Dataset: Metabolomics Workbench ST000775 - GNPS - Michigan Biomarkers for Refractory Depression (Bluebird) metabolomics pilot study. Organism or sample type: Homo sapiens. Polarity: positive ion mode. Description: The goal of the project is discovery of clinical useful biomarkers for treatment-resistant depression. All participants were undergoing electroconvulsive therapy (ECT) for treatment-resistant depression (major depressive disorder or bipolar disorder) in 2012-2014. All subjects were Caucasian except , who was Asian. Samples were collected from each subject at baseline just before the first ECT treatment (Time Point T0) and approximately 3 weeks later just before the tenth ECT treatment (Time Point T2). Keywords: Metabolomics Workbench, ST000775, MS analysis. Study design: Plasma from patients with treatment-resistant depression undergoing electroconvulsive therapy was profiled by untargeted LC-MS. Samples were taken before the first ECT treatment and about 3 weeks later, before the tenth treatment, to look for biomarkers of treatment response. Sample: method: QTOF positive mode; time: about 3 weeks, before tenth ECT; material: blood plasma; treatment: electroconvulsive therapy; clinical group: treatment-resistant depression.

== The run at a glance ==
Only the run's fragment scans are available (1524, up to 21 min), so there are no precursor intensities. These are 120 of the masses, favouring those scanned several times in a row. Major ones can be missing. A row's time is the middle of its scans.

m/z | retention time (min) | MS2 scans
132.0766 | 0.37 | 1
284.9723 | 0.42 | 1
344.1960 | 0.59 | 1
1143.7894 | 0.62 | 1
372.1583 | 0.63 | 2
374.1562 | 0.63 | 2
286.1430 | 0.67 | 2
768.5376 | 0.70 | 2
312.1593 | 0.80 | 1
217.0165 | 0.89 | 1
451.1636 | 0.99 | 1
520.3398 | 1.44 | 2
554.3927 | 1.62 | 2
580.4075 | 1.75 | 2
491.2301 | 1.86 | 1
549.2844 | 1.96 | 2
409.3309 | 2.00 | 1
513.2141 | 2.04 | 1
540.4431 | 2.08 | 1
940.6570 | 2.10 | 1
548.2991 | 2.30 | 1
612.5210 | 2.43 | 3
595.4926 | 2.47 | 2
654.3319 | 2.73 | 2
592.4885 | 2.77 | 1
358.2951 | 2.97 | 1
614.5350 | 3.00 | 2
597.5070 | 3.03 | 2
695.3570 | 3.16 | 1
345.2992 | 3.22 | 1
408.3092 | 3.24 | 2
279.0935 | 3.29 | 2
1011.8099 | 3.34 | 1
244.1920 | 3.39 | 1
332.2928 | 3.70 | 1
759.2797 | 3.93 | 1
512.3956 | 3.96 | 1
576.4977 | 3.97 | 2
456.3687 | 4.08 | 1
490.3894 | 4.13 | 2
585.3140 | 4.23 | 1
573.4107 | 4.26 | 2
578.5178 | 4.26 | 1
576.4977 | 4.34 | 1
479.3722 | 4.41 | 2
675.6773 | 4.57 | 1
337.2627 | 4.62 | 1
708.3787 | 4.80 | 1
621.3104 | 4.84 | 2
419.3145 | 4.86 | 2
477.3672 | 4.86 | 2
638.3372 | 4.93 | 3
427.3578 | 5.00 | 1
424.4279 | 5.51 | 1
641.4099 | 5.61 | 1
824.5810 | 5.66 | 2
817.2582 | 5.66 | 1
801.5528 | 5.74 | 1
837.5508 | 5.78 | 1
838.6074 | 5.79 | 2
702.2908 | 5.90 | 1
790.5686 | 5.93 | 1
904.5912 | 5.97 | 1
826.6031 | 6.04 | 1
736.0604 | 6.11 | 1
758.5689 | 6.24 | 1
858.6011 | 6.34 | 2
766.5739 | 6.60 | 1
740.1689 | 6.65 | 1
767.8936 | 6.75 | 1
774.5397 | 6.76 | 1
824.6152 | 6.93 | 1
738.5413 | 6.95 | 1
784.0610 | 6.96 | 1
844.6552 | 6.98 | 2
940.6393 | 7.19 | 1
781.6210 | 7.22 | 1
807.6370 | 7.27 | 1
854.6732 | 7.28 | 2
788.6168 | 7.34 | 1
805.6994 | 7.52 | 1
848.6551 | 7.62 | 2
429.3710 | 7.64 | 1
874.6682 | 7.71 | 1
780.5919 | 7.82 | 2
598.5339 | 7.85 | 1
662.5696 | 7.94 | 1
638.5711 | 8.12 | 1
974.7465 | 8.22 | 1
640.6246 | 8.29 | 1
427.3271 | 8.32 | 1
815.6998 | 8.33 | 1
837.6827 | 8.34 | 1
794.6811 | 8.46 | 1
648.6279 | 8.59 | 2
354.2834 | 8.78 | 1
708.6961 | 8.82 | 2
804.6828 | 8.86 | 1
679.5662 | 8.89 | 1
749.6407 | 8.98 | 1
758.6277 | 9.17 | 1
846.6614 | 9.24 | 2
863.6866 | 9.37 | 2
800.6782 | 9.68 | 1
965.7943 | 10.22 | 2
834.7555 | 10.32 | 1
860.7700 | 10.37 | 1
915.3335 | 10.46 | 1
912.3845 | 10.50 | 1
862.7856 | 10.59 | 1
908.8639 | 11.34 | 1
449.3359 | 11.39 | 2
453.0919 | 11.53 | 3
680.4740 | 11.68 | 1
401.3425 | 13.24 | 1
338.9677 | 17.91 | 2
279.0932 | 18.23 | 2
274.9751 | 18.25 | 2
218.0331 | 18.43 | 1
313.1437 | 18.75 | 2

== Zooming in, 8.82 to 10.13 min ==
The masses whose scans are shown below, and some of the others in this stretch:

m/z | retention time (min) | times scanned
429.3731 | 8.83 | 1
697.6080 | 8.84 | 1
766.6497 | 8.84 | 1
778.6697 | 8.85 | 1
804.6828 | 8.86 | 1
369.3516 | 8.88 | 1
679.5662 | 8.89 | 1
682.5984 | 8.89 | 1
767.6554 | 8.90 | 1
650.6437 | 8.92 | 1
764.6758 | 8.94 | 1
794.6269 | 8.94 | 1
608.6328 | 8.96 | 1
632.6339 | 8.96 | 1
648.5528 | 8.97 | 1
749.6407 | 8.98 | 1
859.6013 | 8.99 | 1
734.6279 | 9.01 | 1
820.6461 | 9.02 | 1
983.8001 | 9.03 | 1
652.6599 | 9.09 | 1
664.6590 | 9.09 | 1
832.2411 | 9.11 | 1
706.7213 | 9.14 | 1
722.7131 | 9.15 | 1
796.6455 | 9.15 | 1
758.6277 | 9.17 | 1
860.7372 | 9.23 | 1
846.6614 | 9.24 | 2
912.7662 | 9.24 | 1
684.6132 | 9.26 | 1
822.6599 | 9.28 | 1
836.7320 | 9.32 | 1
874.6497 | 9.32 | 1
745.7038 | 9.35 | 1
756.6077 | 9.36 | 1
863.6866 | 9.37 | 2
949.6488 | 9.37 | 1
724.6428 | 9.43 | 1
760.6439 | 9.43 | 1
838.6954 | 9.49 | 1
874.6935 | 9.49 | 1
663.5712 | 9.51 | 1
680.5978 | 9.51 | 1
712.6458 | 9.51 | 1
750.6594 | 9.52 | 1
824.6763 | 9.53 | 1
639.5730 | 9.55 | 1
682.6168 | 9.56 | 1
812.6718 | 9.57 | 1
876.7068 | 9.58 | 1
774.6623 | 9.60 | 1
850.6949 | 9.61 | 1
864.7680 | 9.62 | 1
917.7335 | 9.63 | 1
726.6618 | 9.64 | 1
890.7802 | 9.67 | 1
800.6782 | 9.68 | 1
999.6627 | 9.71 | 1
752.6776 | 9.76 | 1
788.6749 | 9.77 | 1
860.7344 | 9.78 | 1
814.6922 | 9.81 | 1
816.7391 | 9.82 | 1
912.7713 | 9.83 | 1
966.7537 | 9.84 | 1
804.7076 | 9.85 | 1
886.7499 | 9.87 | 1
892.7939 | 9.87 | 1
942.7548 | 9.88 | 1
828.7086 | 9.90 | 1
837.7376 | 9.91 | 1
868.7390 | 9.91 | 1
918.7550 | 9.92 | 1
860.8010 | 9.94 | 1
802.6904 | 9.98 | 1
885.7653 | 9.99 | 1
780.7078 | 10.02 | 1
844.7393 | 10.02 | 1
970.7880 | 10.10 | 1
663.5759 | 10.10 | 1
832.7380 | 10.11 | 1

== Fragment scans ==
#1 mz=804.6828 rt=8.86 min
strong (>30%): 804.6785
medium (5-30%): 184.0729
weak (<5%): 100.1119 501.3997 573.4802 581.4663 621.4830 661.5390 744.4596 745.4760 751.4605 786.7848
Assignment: Level 3: PC O-38:0 | C46H94NO7P | [M+H]+.
Peak formulas, by exact mass:
- 100.1119 C6H14N+
- 184.0729 C5H15NO4P+
- 804.6785 C46H95NO7P+ precursor

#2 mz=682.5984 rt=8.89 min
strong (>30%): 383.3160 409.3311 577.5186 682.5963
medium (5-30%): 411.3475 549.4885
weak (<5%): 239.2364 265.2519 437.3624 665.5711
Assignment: Level 3: TG 38:1 | C41H76O6 | [M+NH4]+.
Peak formulas, by exact mass:
- 265.2519 C18H33O+
- 383.3160 C23H43O4+
- 409.3311 C25H45O4+
- 411.3475 C25H47O4+
- 549.4885 C35H65O4+
- 577.5186 C37H69O4+
- 682.5963 C41H80NO6+ precursor

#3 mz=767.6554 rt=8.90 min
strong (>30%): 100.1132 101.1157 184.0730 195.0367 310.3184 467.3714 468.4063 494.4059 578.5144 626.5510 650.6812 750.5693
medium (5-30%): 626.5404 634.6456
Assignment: By mass alone: 100.1132 C6H14N+. No confident formula. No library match.

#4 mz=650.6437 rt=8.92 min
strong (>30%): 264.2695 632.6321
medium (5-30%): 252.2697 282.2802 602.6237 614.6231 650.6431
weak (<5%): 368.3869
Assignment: The fragments point to ceramide: Cer 18:1;O2/24:0, C42H83NO3, [M+H]+.
Peak formulas, by exact mass:
- 252.2697 C17H34N+
- 264.2695 C18H34N+
- 282.2802 C18H36NO+
- 602.6237 C41H80NO+ (CH4O2 lost)
- 614.6231 C42H80NO+ (2 H2O lost)
- 632.6321 C42H82NO2+ (H2O lost)
- 650.6431 C42H84NO3+ precursor

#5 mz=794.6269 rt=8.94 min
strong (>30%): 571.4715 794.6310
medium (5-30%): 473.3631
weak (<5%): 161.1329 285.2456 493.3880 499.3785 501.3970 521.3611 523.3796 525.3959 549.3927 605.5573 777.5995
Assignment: Precursor loses NH3 to 777.5995. By mass alone: 161.1329 C12H17+. No confident formula. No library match.

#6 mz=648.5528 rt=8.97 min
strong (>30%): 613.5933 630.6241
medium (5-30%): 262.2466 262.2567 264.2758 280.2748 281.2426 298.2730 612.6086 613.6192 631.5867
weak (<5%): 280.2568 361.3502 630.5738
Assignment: Reads as inorganic or metal-containing ion. Confidence 0.80.

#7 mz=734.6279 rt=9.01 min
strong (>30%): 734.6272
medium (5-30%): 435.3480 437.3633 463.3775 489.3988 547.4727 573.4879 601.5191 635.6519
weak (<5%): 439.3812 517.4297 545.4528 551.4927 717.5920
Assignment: [M+NH4]+ of TG 42:3, C45H80O6 (rule-based lipid annotation).
Peak formulas, by exact mass:
- 435.3480 C27H47O4+
- 437.3633 C27H49O4+
- 439.3812 C27H51O4+
- 463.3775 C29H51O4+
- 547.4727 C35H63O4+
- 573.4879 C37H65O4+
- 601.5191 C39H69O4+
- 734.6272 C45H84NO6+ precursor

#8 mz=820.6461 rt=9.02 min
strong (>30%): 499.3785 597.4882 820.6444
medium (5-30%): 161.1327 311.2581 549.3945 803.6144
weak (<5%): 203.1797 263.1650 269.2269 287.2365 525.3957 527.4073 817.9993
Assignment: Tentative composition C52H86NO6+. Confidence 0.61.
Peak formulas, by exact mass:
- 161.1327 C12H17+
- 263.1650 C16H23O3+
- 269.2269 C20H29+
- 287.2365 C20H31O+
- 311.2581 C19H35O3+
- 499.3785 C32H51O4+
- 525.3957 C34H53O4+
- 549.3945 C36H53O4+
- 597.4882 C39H65O4+
- 820.6444 C52H86NO6+ precursor

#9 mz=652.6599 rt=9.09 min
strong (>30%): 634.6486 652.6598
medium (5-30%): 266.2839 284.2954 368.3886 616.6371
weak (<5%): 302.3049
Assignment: Lipid Cer 42:0;O2 (C42H85NO3, [M+H]+), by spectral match.
Peak formulas, by exact mass:
- 266.2839 C18H36N+
- 284.2954 C18H38NO+
- 302.3049 C18H40NO2+
- 368.3886 C24H50NO+
- 616.6371 C42H82NO+ (2 H2O lost)
- 634.6486 C42H84NO2+ (H2O lost)
- 652.6598 C42H86NO3+ precursor

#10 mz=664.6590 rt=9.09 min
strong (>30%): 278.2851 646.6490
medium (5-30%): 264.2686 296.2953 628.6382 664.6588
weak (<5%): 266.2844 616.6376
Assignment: C43H86NO3+; most likely C43H85NO3 as [M+H]+. No structure assigned. Confidence 0.99.
Peak formulas, by exact mass:
- 264.2686 C18H34N+
- 278.2851 C19H36N+
- 296.2953 C19H38NO+
- 628.6382 C43H82NO+ (2 H2O lost)
- 646.6490 C43H84NO2+ (H2O lost)
- 664.6588 C43H86NO3+ precursor

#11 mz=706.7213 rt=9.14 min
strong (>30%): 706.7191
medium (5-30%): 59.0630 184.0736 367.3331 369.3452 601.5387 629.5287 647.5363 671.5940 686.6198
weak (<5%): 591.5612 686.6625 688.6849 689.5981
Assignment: No confident formula. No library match.

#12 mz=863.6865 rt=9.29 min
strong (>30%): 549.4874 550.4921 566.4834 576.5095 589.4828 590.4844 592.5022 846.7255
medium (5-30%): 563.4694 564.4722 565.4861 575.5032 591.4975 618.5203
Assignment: Tentative composition C54H91N2O6+. Another ion of the same compound would help confirm this. Confidence 0.86.
Peak formulas, by exact mass:
- 563.4694 C35H63O5+
- 589.4828 C37H65O5+
- 590.4844 C39H62N2O2+•
- 591.4975 C37H67O5+
- 618.5203 C39H70O5+•

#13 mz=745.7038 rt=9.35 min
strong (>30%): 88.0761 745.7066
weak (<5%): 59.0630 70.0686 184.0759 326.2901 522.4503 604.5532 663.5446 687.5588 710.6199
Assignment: By mass alone: 88.0761 C4H10NO+. Tentative formulas, best first: C44H93N2O6+, score 0.42. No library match.

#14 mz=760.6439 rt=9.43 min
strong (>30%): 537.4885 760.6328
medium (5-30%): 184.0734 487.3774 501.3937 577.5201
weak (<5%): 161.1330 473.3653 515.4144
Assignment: Tentative composition C47H86NO6+.
Peak formulas, by exact mass:
- 161.1330 C12H17+
- 473.3653 C30H49O4+
- 487.3774 C31H51O4+
- 501.3937 C32H53O4+
- 537.4885 C34H65O4+
- 577.5201 C37H69O4+

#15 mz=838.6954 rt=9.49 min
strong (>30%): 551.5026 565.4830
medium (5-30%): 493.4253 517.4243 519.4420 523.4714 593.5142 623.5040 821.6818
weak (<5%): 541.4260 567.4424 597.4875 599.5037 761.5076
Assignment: C53H92NO6+; most likely C53H88O6 as [M+NH4]+. No structure assigned. Confidence 0.92. Class: Glycerolipids.
Peak formulas, by exact mass:
- 493.4253 C31H57O4+
- 517.4243 C33H57O4+
- 519.4420 C33H59O4+
- 523.4714 C33H63O4+
- 551.5026 C35H67O4+
- 565.4830 C35H65O5+
- 593.5142 C37H69O5+
- 623.5040 C41H67O4+

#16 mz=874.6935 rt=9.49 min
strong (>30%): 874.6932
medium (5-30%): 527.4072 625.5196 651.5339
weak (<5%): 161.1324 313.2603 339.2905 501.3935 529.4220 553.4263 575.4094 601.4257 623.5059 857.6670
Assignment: Tentative composition C56H92NO6+. Confidence 0.72.
Peak formulas, by exact mass:
- 161.1324 C12H17+
- 339.2905 C21H39O3+
- 501.3935 C32H53O4+
- 553.4263 C36H57O4+
- 575.4094 C38H55O4+
- 601.4257 C40H57O4+
- 625.5196 C41H69O4+
- 651.5339 C43H71O4+
- 857.6670 C56H89O6+ (NH3 lost)
- 874.6932 C56H92NO6+ precursor

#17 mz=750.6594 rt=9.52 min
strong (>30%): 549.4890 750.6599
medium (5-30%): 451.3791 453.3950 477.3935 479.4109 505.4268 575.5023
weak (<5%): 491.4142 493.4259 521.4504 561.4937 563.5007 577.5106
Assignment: triacylglycerol; TG 43:2; C46H84O6; [M+NH4]+.
Peak formulas, by exact mass:
- 451.3791 C28H51O4+
- 453.3950 C28H53O4+
- 477.3935 C30H53O4+
- 479.4109 C30H55O4+
- 493.4259 C31H57O4+
- 505.4268 C32H57O4+
- 549.4890 C35H65O4+
- 575.5023 C37H67O4+
- 750.6599 C46H88NO6+ precursor

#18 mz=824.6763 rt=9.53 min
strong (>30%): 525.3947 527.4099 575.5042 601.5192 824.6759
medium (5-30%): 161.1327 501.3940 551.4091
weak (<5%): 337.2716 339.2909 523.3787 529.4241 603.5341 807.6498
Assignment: Tentative composition C52H90NO6+.
Peak formulas, by exact mass:
- 161.1327 C12H17+
- 339.2909 C21H39O3+
- 501.3940 C32H53O4+
- 525.3947 C34H53O4+
- 527.4099 C34H55O4+
- 551.4091 C36H55O4+
- 575.5042 C37H67O4+
- 601.5192 C39H69O4+
- 603.5341 C39H71O4+
- 807.6498 C52H87O6+ (NH3 lost)
- 824.6759 C52H90NO6+ precursor

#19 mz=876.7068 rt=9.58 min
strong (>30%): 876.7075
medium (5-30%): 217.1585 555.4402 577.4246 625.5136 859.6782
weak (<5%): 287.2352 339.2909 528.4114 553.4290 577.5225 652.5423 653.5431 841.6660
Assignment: C56H94NO6+; most likely C56H90O6 as [M+NH4]+. No structure assigned. Confidence 0.92.
Peak formulas, by exact mass:
- 217.1585 C15H21O+
- 339.2909 C21H39O3+
- 553.4290 C36H57O4+
- 555.4402 C36H59O4+
- 577.4246 C38H57O4+
- 876.7075 C56H94NO6+ precursor

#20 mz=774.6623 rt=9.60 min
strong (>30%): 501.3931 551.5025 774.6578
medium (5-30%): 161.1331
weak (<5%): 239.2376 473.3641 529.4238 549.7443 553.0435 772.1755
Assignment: C48H88NO6+; most likely C48H84O6 as [M+NH4]+. No structure assigned. Confidence 0.95. Class: Glycerolipids.
Peak formulas, by exact mass:
- 161.1331 C12H17+
- 239.2376 C16H31O+
- 501.3931 C32H53O4+
- 551.5025 C35H67O4+
- 774.6578 C48H88NO6+ precursor

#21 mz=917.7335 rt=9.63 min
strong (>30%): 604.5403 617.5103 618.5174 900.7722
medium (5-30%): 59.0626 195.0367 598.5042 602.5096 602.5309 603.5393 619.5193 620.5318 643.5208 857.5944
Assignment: Tentative composition C58H97N2O6+. Another ion of the same compound would help confirm this.

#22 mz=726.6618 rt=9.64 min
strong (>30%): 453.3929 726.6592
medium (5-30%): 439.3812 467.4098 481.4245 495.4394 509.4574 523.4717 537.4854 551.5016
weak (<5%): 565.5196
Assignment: Lipid: TG 41:0 (C44H84O6, [M+NH4]+).
Peak formulas, by exact mass:
- 439.3812 C27H51O4+
- 453.3929 C28H53O4+
- 467.4098 C29H55O4+
- 481.4245 C30H57O4+
- 495.4394 C31H59O4+
- 509.4574 C32H61O4+
- 523.4717 C33H63O4+
- 551.5016 C35H67O4+
- 565.5196 C36H69O4+
- 726.6592 C44H88NO6+ precursor

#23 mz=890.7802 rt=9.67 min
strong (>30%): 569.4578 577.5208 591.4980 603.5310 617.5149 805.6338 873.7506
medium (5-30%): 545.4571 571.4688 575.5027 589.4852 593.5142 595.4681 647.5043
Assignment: C55H104NO7+; most likely C55H100O7 as [M+NH4]+. No structure assigned. Confidence 0.94.
Peak formulas, by exact mass:
- 545.4571 C35H61O4+
- 575.5027 C37H67O4+
- 577.5208 C37H69O4+
- 589.4852 C37H65O5+
- 591.4980 C37H67O5+
- 593.5142 C37H69O5+
- 617.5149 C39H69O5+

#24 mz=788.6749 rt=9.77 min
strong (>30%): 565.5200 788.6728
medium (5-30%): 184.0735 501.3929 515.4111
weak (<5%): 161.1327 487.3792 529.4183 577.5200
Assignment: Ion formula C47H91NNaO6+; adduct and structure open. Another ion of the same compound would help confirm this. Confidence 0.92.
Peak formulas, by exact mass:
- 161.1327 C12H17+
- 501.3929 C30H54NaO4+
- 788.6728 C47H91NNaO6+ precursor

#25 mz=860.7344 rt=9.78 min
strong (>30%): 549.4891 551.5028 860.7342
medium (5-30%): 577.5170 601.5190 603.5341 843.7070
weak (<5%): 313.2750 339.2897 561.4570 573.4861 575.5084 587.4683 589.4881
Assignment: C53H98NO7+; most likely C53H94O7 as [M+NH4]+. No structure assigned. Confidence 0.98.
Peak formulas, by exact mass:
- 313.2750 C19H37O3+
- 549.4891 C35H65O4+
- 551.5028 C35H67O4+
- 587.4683 C37H63O5+
- 601.5190 C39H69O4+
- 603.5341 C39H71O4+
- 843.7070 C53H95O7+ (NH3 lost)
- 860.7342 C53H98NO7+ precursor

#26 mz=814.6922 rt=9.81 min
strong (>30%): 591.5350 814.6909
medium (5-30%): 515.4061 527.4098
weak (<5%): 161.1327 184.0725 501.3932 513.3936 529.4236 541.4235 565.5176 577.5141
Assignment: Tentative composition C51H92NO6+.
Peak formulas, by exact mass:
- 161.1327 C12H17+
- 513.3936 C33H53O4+
- 527.4098 C34H55O4+
- 541.4235 C35H57O4+
- 591.5350 C38H71O4+
- 814.6909 C51H92NO6+ precursor

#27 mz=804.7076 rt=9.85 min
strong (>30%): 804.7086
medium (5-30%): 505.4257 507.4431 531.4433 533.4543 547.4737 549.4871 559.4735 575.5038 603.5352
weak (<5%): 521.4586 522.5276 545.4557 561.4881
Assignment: Ion formula C50H94NO6+; adduct and structure open. Confidence 0.99. Class: Glycerolipids.
Peak formulas, by exact mass:
- 505.4257 C32H57O4+
- 507.4431 C32H59O4+
- 521.4586 C33H61O4+
- 522.5276 C34H68NO2+
- 531.4433 C34H59O4+
- 545.4557 C35H61O4+
- 547.4737 C35H63O4+
- 549.4871 C35H65O4+
- 559.4735 C36H63O4+
- 561.4881 C36H65O4+
- 575.5038 C37H67O4+
- 603.5352 C39H71O4+
- 804.7086 C50H94NO6+ precursor

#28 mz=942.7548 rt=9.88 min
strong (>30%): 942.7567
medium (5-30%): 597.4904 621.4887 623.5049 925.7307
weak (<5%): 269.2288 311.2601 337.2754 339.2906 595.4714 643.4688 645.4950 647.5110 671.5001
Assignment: Lipid: TG 58:11 (C61H96O6, [M+NH4]+). Sum composition; the individual chains are not resolved.
Peak formulas, by exact mass:
- 311.2601 C19H35O3+
- 337.2754 C21H37O3+
- 339.2906 C21H39O3+
- 595.4714 C39H63O4+
- 597.4904 C39H65O4+
- 621.4887 C41H65O4+
- 623.5049 C41H67O4+
- 925.7307 C61H97O6+ (NH3 lost)
- 942.7567 C61H100NO6+ precursor

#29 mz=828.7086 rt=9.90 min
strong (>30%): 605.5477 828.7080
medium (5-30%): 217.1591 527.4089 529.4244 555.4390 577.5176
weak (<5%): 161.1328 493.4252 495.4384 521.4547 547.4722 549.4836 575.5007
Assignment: triacylglycerol; TG 49:5; C52H90O6; [M+NH4]+.
Peak formulas, by exact mass:
- 161.1328 C12H17+
- 217.1591 C15H21O+
- 493.4252 C31H57O4+
- 527.4089 C34H55O4+
- 529.4244 C34H57O4+
- 547.4722 C35H63O4+
- 555.4390 C36H59O4+
- 577.5176 C37H69O4+
- 828.7080 C52H94NO6+ precursor

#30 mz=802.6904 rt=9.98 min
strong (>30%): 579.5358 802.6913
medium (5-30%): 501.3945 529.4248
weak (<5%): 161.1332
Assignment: Ion formula C48H93NNaO6+; adduct and structure open. Another ion of the same compound would help confirm this. Confidence 0.93.
Peak formulas, by exact mass:
- 161.1332 C12H17+
- 501.3945 C30H54NaO4+
- 529.4248 C32H58NaO4+
- 802.6913 C48H93NNaO6+ precursor

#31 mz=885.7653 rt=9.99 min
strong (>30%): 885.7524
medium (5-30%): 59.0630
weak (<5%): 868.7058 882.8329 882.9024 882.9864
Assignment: Ion formula C55H101N2O6+; adduct and structure open. Another ion of the same compound would help confirm this.

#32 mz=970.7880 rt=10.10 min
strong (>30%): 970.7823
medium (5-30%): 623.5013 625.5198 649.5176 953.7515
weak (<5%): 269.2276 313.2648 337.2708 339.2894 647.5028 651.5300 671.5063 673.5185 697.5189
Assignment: Ion formula C63H104NO6+; adduct and structure open. Confidence 0.99.
Peak formulas, by exact mass:
- 269.2276 C20H29+
- 339.2894 C21H39O3+
- 623.5013 C41H67O4+
- 625.5198 C41H69O4+
- 647.5028 C43H67O4+
- 649.5176 C43H69O4+
- 671.5063 C45H67O4+
- 673.5185 C45H69O4+
- 697.5189 C47H69O4+
- 970.7823 C63H104NO6+ precursor

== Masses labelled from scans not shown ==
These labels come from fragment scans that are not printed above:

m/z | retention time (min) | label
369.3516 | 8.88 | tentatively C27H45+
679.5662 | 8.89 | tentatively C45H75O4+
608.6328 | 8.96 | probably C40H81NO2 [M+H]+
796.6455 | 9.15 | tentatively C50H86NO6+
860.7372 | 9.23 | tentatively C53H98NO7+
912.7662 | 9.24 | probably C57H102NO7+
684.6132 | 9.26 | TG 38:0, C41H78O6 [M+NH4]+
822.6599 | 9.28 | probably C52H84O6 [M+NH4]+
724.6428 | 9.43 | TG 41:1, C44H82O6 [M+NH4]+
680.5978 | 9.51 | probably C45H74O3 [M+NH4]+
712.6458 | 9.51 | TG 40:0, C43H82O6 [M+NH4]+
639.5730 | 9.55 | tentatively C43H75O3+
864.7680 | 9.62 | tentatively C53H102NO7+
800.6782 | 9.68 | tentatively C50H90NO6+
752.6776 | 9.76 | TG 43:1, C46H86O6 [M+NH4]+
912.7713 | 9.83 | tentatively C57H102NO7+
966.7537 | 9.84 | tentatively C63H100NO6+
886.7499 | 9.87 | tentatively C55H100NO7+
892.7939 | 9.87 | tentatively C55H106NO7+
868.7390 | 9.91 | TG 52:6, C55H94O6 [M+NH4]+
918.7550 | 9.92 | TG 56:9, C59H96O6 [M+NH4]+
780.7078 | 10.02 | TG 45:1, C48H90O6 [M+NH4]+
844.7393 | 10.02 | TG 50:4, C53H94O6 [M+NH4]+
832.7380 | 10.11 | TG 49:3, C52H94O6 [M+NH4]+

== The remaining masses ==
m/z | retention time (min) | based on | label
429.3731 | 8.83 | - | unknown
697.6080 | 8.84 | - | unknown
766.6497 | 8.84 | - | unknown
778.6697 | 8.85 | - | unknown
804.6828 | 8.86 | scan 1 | PC O-38:0, C46H94NO7P [M+H]+
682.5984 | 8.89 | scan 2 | TG 38:1, C41H76O6 [M+NH4]+
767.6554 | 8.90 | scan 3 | unknown
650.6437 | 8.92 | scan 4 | Cer 18:1;O2/24:0, C42H83NO3 [M+H]+
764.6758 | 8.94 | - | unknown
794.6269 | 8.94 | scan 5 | unknown
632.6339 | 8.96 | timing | probably [M+H-H2O]+ of the molecule that gives 650.6437 (Cer 18:1;O2/24:0)
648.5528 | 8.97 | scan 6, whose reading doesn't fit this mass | unknown
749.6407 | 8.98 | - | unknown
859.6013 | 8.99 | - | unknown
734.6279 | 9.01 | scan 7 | TG 42:3, C45H80O6 [M+NH4]+
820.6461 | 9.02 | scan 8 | tentatively C52H86NO6+
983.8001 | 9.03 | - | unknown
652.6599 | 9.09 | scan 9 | putatively Cer 42:0;O2, C42H85NO3 [M+H]+
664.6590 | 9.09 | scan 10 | probably C43H85NO3 [M+H]+
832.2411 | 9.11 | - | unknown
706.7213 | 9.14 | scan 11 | unknown
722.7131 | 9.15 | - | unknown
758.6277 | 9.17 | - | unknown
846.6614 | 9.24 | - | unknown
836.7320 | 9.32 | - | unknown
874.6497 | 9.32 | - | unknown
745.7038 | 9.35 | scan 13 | unknown
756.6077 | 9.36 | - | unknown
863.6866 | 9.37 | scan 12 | tentatively C54H91N2O6+
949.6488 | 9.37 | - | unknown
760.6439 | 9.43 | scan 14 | tentatively C47H86NO6+
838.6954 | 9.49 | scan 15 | probably C53H88O6 [M+NH4]+
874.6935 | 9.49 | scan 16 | tentatively C56H92NO6+
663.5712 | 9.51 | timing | probably [M+H]+ of the molecule that gives 680.5978 (C45H74O3)
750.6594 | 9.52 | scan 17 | TG 43:2, C46H84O6 [M+NH4]+
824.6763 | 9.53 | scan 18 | tentatively C52H90NO6+
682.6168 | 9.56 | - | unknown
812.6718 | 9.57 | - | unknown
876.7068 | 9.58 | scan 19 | probably C56H90O6 [M+NH4]+
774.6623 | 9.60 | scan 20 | probably C48H84O6 [M+NH4]+
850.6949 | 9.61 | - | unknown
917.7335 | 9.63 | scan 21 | tentatively C58H97N2O6+
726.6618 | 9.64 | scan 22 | TG 41:0, C44H84O6 [M+NH4]+
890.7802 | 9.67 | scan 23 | probably C55H100O7 [M+NH4]+
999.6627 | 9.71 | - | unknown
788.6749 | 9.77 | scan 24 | probably C47H91NNaO6+
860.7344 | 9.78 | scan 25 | probably C53H94O7 [M+NH4]+
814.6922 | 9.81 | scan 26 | tentatively C51H92NO6+
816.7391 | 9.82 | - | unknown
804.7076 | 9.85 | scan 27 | C50H94NO6+
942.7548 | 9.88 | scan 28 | TG 58:11, C61H96O6 [M+NH4]+
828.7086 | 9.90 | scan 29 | TG 49:5, C52H90O6 [M+NH4]+
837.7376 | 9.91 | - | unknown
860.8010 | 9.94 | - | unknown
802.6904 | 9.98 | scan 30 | probably C48H93NNaO6+
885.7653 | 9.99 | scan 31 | probably C55H101N2O6+
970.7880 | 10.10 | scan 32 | C63H104NO6+
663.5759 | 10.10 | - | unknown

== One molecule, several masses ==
- At 8.92 min, 2 masses probably come from one molecule, Cer 18:1;O2/24:0 (C42H83NO3): 650.6437 [M+H]+ and 632.6339 [M+H-H2O]+.
- At 9.51 min, 2 masses probably come from one molecule, C45H74O3: 680.5978 [M+NH4]+ and 663.5712 [M+H]+.